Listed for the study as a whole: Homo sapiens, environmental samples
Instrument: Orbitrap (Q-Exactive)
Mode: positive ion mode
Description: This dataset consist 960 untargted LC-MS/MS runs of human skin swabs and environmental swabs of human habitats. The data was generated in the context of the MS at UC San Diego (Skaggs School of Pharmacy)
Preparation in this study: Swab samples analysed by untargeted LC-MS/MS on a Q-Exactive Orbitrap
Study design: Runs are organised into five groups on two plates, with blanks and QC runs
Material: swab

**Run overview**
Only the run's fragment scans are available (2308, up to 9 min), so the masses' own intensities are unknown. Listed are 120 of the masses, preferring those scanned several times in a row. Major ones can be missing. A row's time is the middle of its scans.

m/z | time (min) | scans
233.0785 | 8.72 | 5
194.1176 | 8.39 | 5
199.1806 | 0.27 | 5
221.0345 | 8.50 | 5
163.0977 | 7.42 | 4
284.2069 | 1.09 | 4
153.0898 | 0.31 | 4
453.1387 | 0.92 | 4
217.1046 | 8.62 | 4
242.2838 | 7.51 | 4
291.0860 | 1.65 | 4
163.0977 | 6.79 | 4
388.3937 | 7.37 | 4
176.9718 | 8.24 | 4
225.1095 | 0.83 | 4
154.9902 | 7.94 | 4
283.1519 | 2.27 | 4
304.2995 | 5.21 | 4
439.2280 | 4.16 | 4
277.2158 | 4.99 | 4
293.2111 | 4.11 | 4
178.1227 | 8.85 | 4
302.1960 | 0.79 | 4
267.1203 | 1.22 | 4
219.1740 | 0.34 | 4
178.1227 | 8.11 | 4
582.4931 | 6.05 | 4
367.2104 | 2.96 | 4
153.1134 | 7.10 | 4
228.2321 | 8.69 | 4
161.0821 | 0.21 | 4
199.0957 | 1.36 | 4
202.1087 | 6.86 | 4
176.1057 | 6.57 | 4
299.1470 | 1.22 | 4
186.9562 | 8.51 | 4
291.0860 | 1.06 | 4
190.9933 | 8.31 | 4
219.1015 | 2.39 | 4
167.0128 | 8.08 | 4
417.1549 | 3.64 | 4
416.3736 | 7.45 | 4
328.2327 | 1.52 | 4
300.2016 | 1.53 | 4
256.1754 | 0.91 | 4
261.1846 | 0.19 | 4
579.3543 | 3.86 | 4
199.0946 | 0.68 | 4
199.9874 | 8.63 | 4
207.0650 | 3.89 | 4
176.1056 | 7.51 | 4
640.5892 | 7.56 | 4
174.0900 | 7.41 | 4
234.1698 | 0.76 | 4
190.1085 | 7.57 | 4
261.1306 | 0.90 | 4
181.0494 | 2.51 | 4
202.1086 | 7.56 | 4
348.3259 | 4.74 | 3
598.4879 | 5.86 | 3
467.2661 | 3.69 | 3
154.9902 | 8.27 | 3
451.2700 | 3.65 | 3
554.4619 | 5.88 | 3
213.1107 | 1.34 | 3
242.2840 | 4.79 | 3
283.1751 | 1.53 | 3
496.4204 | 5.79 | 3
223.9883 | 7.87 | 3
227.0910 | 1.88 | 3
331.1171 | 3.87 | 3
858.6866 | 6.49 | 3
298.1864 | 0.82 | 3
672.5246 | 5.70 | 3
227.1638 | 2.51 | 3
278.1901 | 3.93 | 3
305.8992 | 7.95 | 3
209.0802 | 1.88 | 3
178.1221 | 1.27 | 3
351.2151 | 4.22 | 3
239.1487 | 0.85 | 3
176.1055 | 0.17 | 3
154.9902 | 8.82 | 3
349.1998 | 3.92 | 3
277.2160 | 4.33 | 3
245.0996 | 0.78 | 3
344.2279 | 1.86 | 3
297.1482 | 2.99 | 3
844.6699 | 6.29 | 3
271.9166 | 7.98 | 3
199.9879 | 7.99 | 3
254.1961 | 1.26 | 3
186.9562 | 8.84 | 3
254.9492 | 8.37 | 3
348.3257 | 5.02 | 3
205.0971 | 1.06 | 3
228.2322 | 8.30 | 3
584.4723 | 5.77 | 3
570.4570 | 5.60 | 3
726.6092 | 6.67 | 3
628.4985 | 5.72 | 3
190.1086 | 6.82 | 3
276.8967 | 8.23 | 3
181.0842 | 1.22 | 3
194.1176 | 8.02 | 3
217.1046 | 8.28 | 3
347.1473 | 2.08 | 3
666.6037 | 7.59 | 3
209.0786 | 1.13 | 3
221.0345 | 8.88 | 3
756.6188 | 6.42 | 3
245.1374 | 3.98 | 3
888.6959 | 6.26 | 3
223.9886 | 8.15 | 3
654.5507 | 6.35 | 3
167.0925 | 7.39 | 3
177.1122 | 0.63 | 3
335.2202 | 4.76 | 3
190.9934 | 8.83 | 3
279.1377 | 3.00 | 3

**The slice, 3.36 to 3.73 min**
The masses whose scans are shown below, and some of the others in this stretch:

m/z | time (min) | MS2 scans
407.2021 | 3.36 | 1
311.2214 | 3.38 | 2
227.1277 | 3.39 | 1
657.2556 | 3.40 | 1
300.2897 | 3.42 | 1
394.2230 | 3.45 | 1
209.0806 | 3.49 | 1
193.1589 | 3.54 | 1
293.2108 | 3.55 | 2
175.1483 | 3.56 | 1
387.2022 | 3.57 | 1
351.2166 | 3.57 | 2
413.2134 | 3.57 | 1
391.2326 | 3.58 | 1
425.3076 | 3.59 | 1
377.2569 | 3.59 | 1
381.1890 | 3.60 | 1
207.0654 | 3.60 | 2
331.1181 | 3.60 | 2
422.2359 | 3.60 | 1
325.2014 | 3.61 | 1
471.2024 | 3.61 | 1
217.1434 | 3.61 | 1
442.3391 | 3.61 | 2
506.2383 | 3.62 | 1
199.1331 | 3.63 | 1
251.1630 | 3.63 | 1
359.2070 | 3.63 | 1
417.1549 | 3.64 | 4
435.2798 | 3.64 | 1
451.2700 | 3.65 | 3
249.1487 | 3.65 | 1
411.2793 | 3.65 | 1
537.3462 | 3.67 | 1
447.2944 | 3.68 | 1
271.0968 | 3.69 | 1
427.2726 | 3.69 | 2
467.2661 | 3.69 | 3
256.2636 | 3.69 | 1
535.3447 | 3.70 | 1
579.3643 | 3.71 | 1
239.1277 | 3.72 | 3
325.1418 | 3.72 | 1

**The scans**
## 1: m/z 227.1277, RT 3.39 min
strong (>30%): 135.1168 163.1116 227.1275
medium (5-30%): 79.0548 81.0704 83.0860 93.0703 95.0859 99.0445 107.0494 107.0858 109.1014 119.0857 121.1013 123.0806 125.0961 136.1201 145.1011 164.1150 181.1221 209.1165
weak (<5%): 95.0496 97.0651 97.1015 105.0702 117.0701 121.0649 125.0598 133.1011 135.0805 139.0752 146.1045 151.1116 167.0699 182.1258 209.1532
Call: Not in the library, but it fragments like 4-(4-Methyl-pent-3-enyl)-cyclohex-4-ene-1,2-dicarboxylic acid (CC(C)=CCCC1=CCC(C(=O)O)C(C(=O)O)C1) offset by -26.0157 = -C2H2. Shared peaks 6, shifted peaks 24. Ion C12H19O4+, neutral C12H18O4. The formula is firmer than the structure.
Peak formulas, by exact mass:
- 79.0548: C6H7+
- 81.0704: C6H9+
- 93.0703: C7H9+
- 95.0859: C7H11+
- 97.0651: C6H9O+
- 99.0445: C5H7O2+
- 105.0702: C8H9+
- 107.0494: C7H7O+
- 107.0858: C8H11+
- 117.0701: C9H9+
- 119.0857: C9H11+
- 121.0649: C8H9O+
- 121.1013: C9H13+
- 123.0806: C8H11O+
- 125.0598: C7H9O2+
- 135.0805: C9H11O+ (C3H8O3 lost)
- 135.1168: C10H15+ (C2H4O4 lost)
- 139.0752: C8H11O2+ (C4H8O2 lost)
- 145.1011: C11H13+
- 163.1116: C11H15O+ (CH2O2 + H2O lost)
- 181.1221: C11H17O2+ (CH2O2 lost)
- 209.1165: C12H17O3+ (H2O lost)
- 227.1275: precursor

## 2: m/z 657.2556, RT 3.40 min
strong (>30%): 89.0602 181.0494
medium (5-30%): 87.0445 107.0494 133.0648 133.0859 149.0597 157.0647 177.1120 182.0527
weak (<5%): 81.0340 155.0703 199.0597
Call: Composition C34H41O13+; not identified further. Estimated probability 0.99. Likely class: Tannins.
Peak formulas, by exact mass:
- 87.0445: C4H7O2+
- 89.0602: C4H9O2+
- 107.0494: C7H7O+
- 133.0648: C9H9O+
- 149.0597: C9H9O2+
- 157.0647: C11H9O+
- 177.1120: C8H17O4+
- 181.0494: C9H9O4+
- 199.0597: C9H11O5+

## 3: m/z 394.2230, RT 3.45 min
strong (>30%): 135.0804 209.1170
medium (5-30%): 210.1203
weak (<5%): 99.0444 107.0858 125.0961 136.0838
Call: Level 3: C21H28O6 | [M+NH4]+ | Bisphenol A bis(2,3-dihydroxypropyl) ether or isomer | CC(C)(c1ccc(OCC(O)CO)cc1)c1ccc(OCC(O)CO)cc1. Class: Benzene and substituted derivatives.
Peak formulas, by exact mass:
- 135.0804: C9H11O+
- 209.1170: C12H17O3+

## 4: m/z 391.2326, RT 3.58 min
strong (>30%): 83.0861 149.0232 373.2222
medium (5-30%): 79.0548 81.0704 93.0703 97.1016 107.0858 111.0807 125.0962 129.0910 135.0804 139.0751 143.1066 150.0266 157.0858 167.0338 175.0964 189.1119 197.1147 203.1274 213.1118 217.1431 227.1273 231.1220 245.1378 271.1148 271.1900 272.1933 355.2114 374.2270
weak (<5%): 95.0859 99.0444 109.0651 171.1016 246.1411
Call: Tentative composition C19H35O8+.
Peak formulas, by exact mass:
- 79.0548: C6H7+
- 81.0704: C6H9+
- 83.0861: C6H11+
- 93.0703: C7H9+
- 95.0859: C7H11+
- 97.1016: C7H13+
- 99.0444: C5H7O2+
- 107.0858: C8H11+
- 111.0807: C7H11O+
- 125.0962: C8H13O+
- 129.0910: C7H13O2+
- 135.0804: C9H11O+
- 139.0751: C8H11O2+
- 143.1066: C8H15O2+
- 149.0232: C8H5O3+
- 157.0858: C8H13O3+
- 167.0338: C8H7O4+
- 171.1016: C9H15O3+
- 175.0964: C8H15O4+
- 189.1119: C9H17O4+
- 203.1274: C10H19O4+
- 213.1118: C11H17O4+
- 217.1431: C11H21O4+
- 227.1273: C12H19O4+
- 231.1220: C11H19O5+
- 245.1378: C12H21O5+
- 271.1900: C15H27O4+
- 355.2114: C19H31O6+ (2 H2O lost)
- 373.2222: C19H33O7+ (H2O lost)

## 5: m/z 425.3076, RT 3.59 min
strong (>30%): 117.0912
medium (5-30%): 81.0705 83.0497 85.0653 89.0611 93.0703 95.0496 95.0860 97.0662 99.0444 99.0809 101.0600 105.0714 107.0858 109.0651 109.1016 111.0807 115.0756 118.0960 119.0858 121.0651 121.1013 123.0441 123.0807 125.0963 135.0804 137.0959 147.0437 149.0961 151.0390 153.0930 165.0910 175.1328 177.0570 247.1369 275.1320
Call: Candidate ion formulas, none certain: C25H45O3S+ 0.31. Fragments with one fitting formula: 149.0961 C10H13O+, 135.0804 C9H11O+, 125.0963 C8H13O+, 123.0807 C8H11O+, 123.0441 C7H7O2+, 121.1013 C9H13+, 121.0651 C8H9O+, 119.0858 C9H11+, 117.0912 C6H13O2+, 115.0756 C6H11O2+, 111.0807 C7H11O+, 109.1016 C8H13+, 109.0651 C7H9O+, 107.0858 C8H11+, 101.0600 C5H9O2+, 99.0809 C6H11O+, 99.0444 C5H7O2+, 95.0860 C7H11+, 95.0496 C6H7O+, 93.0703 C7H9+, 85.0653 C5H9O+, 83.0497 C5H7O+, 81.0705 C6H9+.

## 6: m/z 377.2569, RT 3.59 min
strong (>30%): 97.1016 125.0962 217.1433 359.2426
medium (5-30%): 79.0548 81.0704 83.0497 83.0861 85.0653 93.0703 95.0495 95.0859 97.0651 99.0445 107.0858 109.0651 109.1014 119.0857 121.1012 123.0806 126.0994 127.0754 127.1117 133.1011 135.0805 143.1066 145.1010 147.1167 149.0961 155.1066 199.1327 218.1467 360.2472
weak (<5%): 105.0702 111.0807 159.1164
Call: Fragments with one fitting formula: 149.0961 C10H13O+, 147.1167 C11H15+, 145.1010 C11H13+, 135.0805 C9H11O+, 127.1117 C8H15O+, 127.0754 C7H11O2+, 125.0962 C8H13O+, 123.0806 C8H11O+, 121.1012 C9H13+, 119.0857 C9H11+, 109.1014 C8H13+, 109.0651 C7H9O+, 107.0858 C8H11+, 99.0445 C5H7O2+, 97.1016 C7H13+, 97.0651 C6H9O+, 95.0859 C7H11+, 95.0495 C6H7O+, 93.0703 C7H9+, 85.0653 C5H9O+, 83.0861 C6H11+, 83.0497 C5H7O+, 81.0704 C6H9+, 79.0548 C6H7+.

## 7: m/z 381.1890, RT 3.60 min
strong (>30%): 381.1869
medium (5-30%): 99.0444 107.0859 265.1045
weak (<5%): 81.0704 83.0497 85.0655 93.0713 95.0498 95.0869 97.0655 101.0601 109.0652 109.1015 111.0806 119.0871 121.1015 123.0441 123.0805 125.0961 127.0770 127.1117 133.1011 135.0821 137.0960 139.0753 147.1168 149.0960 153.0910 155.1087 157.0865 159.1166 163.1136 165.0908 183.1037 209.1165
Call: Fragments with one fitting formula: 159.1166 C12H15+, 157.0865 C8H13O3+, 147.1168 C11H15+, 127.1117 C8H15O+, 125.0961 C8H13O+, 123.0805 C8H11O+, 123.0441 C7H7O2+, 121.1015 C9H13+, 111.0806 C7H11O+, 109.1015 C8H13+, 109.0652 C7H9O+, 107.0859 C8H11+, 101.0601 C5H9O2+, 99.0444 C5H7O2+, 97.0655 C6H9O+, 95.0498 C6H7O+, 85.0655 C5H9O+, 83.0497 C5H7O+, 81.0704 C6H9+.

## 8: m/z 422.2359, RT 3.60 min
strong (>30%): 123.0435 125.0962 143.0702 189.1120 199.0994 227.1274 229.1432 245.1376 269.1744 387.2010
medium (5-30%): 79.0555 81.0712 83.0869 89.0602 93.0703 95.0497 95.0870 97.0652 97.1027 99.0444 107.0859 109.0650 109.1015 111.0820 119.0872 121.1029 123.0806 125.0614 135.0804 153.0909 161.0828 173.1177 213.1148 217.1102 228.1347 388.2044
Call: Tentative composition C19H36NO9+. This scan alone may not settle the call. Estimated probability 0.67.
Peak formulas, by exact mass:
- 89.0602: C4H9O2+
- 93.0703: C7H9+
- 95.0497: C6H7O+
- 97.0652: C6H9O+
- 99.0444: C5H7O2+
- 107.0859: C8H11+
- 109.0650: C7H9O+
- 109.1015: C8H13+
- 123.0435: C7H7O2+
- 123.0806: C8H11O+
- 125.0962: C8H13O+
- 135.0804: C9H11O+
- 143.0702: C7H11O3+
- 153.0909: C9H13O2+
- 161.0828: C10H11NO+•
- 173.1177: C9H17O3+
- 189.1120: C9H17O4+
- 199.0994: C13H13NO+•
- 213.1148: C14H15NO+•
- 217.1102: C13H15NO2+•
- 227.1274: C12H19O4+
- 229.1432: C12H21O4+
- 245.1376: C12H21O5+
- 269.1744: C15H25O4+
- 387.2010: C19H31O8+ (H2O + NH3 lost)

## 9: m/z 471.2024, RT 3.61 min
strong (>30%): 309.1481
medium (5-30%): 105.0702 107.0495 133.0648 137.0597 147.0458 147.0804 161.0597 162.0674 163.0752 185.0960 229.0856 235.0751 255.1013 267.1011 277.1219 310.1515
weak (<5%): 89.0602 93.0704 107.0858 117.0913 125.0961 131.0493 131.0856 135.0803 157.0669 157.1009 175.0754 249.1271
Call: Tentative composition C26H31O8+. Estimated probability 0.75.
Peak formulas, by exact mass:
- 89.0602: C4H9O2+
- 105.0702: C8H9+
- 107.0495: C7H7O+
- 117.0913: C6H13O2+
- 131.0493: C9H7O+
- 133.0648: C9H9O+
- 137.0597: C8H9O2+
- 147.0804: C10H11O+
- 161.0597: C10H9O2+
- 162.0674: C10H10O2+•
- 163.0752: C10H11O2+
- 185.0960: C13H13O+
- 229.0856: C14H13O3+
- 235.0751: C16H11O2+
- 249.1271: C18H17O+
- 255.1013: C16H15O3+
- 267.1011: C17H15O3+
- 277.1219: C19H17O2+
- 309.1481: C20H21O3+

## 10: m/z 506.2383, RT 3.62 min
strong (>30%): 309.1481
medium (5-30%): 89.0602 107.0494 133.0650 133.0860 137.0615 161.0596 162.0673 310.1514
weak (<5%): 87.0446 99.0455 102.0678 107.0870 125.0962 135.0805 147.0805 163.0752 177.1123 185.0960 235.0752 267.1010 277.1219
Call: Likely formula C26H32O9 ([M+NH4]+, ion C26H36NO9+). Estimated probability 0.96.
Peak formulas, by exact mass:
- 87.0446: C4H7O2+
- 89.0602: C4H9O2+
- 107.0494: C7H7O+
- 133.0650: C9H9O+
- 161.0596: C10H9O2+
- 185.0960: C13H13O+
- 235.0752: C16H11O2+
- 277.1219: C19H17O2+
- 309.1481: C20H21O3+

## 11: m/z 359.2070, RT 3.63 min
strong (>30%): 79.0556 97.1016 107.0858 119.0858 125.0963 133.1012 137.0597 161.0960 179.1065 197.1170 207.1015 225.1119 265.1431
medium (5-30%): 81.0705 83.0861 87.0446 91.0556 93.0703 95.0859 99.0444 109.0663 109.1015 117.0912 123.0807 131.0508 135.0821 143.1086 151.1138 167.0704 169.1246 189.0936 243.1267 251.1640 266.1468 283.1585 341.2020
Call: Tentative composition C18H31O7+. This ion alone may not settle the call. Estimated probability 0.64.
Peak formulas, by exact mass:
- 81.0705: C6H9+
- 83.0861: C6H11+
- 87.0446: C4H7O2+
- 93.0703: C7H9+
- 95.0859: C7H11+
- 97.1016: C7H13+
- 99.0444: C5H7O2+
- 107.0858: C8H11+
- 109.1015: C8H13+
- 117.0912: C6H13O2+
- 119.0858: C9H11+
- 123.0807: C8H11O+
- 125.0963: C8H13O+
- 137.0597: C8H9O2+
- 161.0960: C11H13O+
- 167.0704: C9H11O3+
- 179.1065: C11H15O2+
- 197.1170: C11H17O3+
- 225.1119: C12H17O4+
- 251.1640: C15H23O3+
- 265.1431: C15H21O4+

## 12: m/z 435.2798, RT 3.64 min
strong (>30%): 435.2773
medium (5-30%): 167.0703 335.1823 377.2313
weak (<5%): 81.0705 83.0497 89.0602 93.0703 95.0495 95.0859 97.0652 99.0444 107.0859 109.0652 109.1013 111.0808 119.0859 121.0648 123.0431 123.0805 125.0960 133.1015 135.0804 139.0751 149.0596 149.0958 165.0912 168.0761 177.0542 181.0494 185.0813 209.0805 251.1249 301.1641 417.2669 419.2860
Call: Fragments with one fitting formula: 135.0804 C9H11O+, 123.0805 C8H11O+, 121.0648 C8H9O+, 119.0859 C9H11+, 111.0808 C7H11O+, 109.1013 C8H13+, 109.0652 C7H9O+, 107.0859 C8H11+, 99.0444 C5H7O2+, 97.0652 C6H9O+, 95.0859 C7H11+, 95.0495 C6H7O+, 93.0703 C7H9+, 89.0602 C4H9O2+, 83.0497 C5H7O+, 81.0705 C6H9+. Possible markers: 89.0602 (polyethylene glycol unit).

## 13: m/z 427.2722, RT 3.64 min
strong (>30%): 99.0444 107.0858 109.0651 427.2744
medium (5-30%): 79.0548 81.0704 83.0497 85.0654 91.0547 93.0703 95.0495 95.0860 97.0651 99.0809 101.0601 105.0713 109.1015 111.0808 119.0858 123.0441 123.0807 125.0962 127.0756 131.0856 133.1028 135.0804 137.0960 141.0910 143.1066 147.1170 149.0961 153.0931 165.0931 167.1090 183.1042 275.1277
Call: Fragments with one fitting formula: 149.0961 C10H13O+, 147.1170 C11H15+, 141.0910 C8H13O2+, 131.0856 C10H11+, 127.0756 C7H11O2+, 125.0962 C8H13O+, 123.0807 C8H11O+, 123.0441 C7H7O2+, 119.0858 C9H11+, 111.0808 C7H11O+, 109.1015 C8H13+, 109.0651 C7H9O+, 107.0858 C8H11+, 101.0601 C5H9O2+, 99.0809 C6H11O+, 99.0444 C5H7O2+, 97.0651 C6H9O+, 95.0860 C7H11+, 95.0495 C6H7O+, 93.0703 C7H9+, 91.0547 C7H7+, 85.0654 C5H9O+, 83.0497 C5H7O+, 81.0704 C6H9+, 79.0548 C6H7+. Possible markers: 91.0547 (benzyl or tropylium).

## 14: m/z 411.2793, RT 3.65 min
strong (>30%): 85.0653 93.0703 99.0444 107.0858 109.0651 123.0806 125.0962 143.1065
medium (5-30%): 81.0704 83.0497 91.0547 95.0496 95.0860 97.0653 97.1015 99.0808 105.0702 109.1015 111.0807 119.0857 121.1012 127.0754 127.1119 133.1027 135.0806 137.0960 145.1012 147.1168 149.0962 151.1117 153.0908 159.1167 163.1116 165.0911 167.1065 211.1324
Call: Fragments with one fitting formula: 159.1167 C12H15+, 149.0962 C10H13O+, 147.1168 C11H15+, 145.1012 C11H13+, 135.0806 C9H11O+, 127.1119 C8H15O+, 127.0754 C7H11O2+, 125.0962 C8H13O+, 123.0806 C8H11O+, 121.1012 C9H13+, 119.0857 C9H11+, 111.0807 C7H11O+, 109.1015 C8H13+, 109.0651 C7H9O+, 107.0858 C8H11+, 105.0702 C8H9+, 99.0808 C6H11O+, 99.0444 C5H7O2+, 97.1015 C7H13+, 97.0653 C6H9O+, 95.0860 C7H11+, 95.0496 C6H7O+, 93.0703 C7H9+, 91.0547 C7H7+, 85.0653 C5H9O+, 83.0497 C5H7O+, 81.0704 C6H9+.

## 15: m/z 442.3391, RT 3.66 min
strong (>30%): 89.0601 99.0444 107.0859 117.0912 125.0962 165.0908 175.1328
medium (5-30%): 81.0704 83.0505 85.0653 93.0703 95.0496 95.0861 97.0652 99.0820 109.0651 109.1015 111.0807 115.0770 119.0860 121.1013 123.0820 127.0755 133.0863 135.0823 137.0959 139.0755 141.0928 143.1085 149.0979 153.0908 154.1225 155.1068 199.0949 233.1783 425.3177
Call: Composition C21H48NO8+; not identified further. Estimated probability 0.99. Likely class: Organooxygen compounds.
Peak formulas, by exact mass:
- 81.0704: C6H9+
- 85.0653: C5H9O+
- 89.0601: C4H9O2+
- 93.0703: C7H9+
- 95.0496: C6H7O+
- 95.0861: C7H11+
- 97.0652: C6H9O+
- 99.0444: C5H7O2+
- 107.0859: C8H11+
- 109.0651: C7H9O+
- 109.1015: C8H13+
- 111.0807: C7H11O+
- 117.0912: C6H13O2+
- 119.0860: C9H11+
- 121.1013: C9H13+
- 125.0962: C8H13O+
- 127.0755: C7H11O2+
- 137.0959: C9H13O+
- 139.0755: C8H11O2+
- 153.0908: C9H13O2+
- 154.1225: C9H16NO+
- 155.1068: C9H15O2+
- 165.0908: C10H13O2+
- 175.1328: C9H19O3+
- 233.1783: C15H23NO+•

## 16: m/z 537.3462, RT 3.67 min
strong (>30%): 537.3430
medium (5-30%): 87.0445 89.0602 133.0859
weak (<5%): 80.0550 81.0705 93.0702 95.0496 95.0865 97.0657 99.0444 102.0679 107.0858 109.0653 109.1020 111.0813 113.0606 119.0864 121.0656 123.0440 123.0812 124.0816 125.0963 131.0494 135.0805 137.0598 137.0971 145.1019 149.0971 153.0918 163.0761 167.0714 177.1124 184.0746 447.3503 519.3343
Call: Candidate ion formulas, none certain: C27H53O8S+ 0.11. Fragments with one fitting formula: 153.0918 C9H13O2+, 145.1019 C11H13+, 135.0805 C9H11O+, 125.0963 C8H13O+, 123.0812 C8H11O+, 123.0440 C7H7O2+, 121.0656 C8H9O+, 119.0864 C9H11+, 111.0813 C7H11O+, 109.1020 C8H13+, 109.0653 C7H9O+, 107.0858 C8H11+, 99.0444 C5H7O2+, 95.0496 C6H7O+, 93.0702 C7H9+, 89.0602 C4H9O2+, 87.0445 C4H7O2+, 81.0705 C6H9+. Possible markers: 89.0602 (polyethylene glycol unit).

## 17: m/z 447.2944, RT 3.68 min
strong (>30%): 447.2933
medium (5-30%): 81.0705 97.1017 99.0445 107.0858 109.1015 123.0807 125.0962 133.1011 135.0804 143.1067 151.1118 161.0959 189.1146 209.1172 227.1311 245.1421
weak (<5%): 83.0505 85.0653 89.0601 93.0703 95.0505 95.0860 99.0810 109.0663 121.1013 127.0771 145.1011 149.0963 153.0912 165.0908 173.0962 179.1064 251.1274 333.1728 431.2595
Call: Tentative composition C21H44NaO8+. This ion alone may not settle the call. Estimated probability 0.54.
Peak formulas, by exact mass:
- 81.0705: C6H9+
- 85.0653: C5H9O+
- 89.0601: C4H9O2+
- 93.0703: C7H9+
- 95.0860: C7H11+
- 97.1017: C7H13+
- 99.0445: C5H7O2+
- 99.0810: C6H11O+
- 107.0858: C8H11+
- 109.1015: C8H13+
- 121.1013: C9H13+
- 123.0807: C8H11O+
- 125.0962: C8H13O+
- 135.0804: C9H11O+
- 143.1067: C8H15O2+
- 145.1011: C11H13+
- 149.0963: C10H13O+
- 151.1118: C10H15O+
- 153.0912: C9H13O2+
- 161.0959: C11H13O+
- 165.0908: C10H13O2+
- 173.0962: C12H13O+
- 179.1064: C11H15O2+
- 209.1172: C12H17O3+
- 447.2933: precursor

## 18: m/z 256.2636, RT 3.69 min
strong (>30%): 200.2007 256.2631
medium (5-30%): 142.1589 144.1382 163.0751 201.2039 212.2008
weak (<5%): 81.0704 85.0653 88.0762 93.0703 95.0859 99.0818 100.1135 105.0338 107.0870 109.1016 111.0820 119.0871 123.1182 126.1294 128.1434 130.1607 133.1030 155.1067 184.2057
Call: Likely formula C16H33NO ([M+H]+, ion C16H34NO+). Estimated probability 0.77.
Peak formulas, by exact mass:
- 81.0704: C6H9+
- 85.0653: C5H9O+
- 88.0762: C4H10NO+
- 93.0703: C7H9+
- 95.0859: C7H11+
- 109.1016: C8H13+
- 128.1434: C8H18N+
- 142.1589: C9H20N+
- 144.1382: C8H18NO+
- 184.2057: C12H26N+ (C4H8O lost)
- 200.2007: C12H26NO+ (C4H8 lost)
- 212.2008: C13H26NO+ (C3H8 lost)
- 256.2631: precursor

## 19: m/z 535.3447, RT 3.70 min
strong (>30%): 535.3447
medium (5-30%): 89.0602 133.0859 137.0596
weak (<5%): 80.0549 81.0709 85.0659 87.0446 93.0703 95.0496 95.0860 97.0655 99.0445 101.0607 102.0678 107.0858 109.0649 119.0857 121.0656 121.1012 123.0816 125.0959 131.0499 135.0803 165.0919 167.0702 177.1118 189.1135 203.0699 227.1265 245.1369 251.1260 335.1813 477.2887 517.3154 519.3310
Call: Candidate ion formulas, none certain: C25H52NaO10+ 0.20. Fragments with one fitting formula: 165.0919 C10H13O2+, 121.1012 C9H13+, 121.0656 C8H9O+, 119.0857 C9H11+, 109.0649 C7H9O+, 107.0858 C8H11+, 99.0445 C5H7O2+, 97.0655 C6H9O+, 95.0860 C7H11+, 95.0496 C6H7O+, 93.0703 C7H9+, 89.0602 C4H9O2+, 87.0446 C4H7O2+. Possible markers: 89.0602 (polyethylene glycol unit).

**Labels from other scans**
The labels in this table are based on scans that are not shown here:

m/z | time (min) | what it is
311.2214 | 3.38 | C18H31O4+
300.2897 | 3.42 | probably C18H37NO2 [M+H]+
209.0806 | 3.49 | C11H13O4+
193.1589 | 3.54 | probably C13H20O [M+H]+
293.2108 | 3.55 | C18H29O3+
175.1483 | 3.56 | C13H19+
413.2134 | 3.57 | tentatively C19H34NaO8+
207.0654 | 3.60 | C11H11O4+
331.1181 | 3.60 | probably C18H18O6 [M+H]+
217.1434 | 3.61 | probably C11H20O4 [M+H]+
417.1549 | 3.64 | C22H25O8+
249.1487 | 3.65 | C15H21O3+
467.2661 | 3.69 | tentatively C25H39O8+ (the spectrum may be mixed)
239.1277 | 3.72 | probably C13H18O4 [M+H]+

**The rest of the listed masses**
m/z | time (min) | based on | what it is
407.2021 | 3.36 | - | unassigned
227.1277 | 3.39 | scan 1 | C12H19O4+
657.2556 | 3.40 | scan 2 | C34H41O13+
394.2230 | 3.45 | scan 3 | tentatively Bisphenol A bis(2,3-dihydroxypropyl) ether or an isomer, C21H28O6 [M+NH4]+, usually a lab contaminant
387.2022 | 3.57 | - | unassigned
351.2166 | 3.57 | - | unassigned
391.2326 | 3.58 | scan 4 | tentatively C19H35O8+
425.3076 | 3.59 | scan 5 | unassigned
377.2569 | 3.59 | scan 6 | unassigned
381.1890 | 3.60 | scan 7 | unassigned
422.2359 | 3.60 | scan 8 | tentatively C19H36NO9+
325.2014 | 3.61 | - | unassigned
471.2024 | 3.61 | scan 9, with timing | probably [M+H-H2O]+ of the molecule that gives 506.2383 (C26H32O9)
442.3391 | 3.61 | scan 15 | C21H48NO8+
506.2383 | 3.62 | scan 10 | probably C26H32O9 [M+NH4]+
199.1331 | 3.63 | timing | probably [M+H-H2O]+ of the molecule that gives 217.1434 (C11H20O4)
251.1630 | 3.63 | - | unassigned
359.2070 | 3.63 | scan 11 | tentatively C18H31O7+
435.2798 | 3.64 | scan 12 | unassigned
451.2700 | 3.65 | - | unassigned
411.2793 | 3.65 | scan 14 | unassigned
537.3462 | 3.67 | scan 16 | unassigned
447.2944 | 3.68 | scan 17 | tentatively C21H44NaO8+
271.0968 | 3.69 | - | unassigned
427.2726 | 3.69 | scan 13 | unassigned
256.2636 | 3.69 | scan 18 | probably C16H33NO [M+H]+
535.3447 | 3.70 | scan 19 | unassigned
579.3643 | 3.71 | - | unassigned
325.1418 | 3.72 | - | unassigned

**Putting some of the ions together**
- At 3.61 min, 2 masses probably come from one molecule, C11H20O4: 217.1434 [M+H]+ and 199.1331 [M+H-H2O]+.
- At 3.62 min, 2 masses probably come from one molecule, C26H32O9: 506.2383 [M+NH4]+ and 471.2024 [M+H-H2O]+.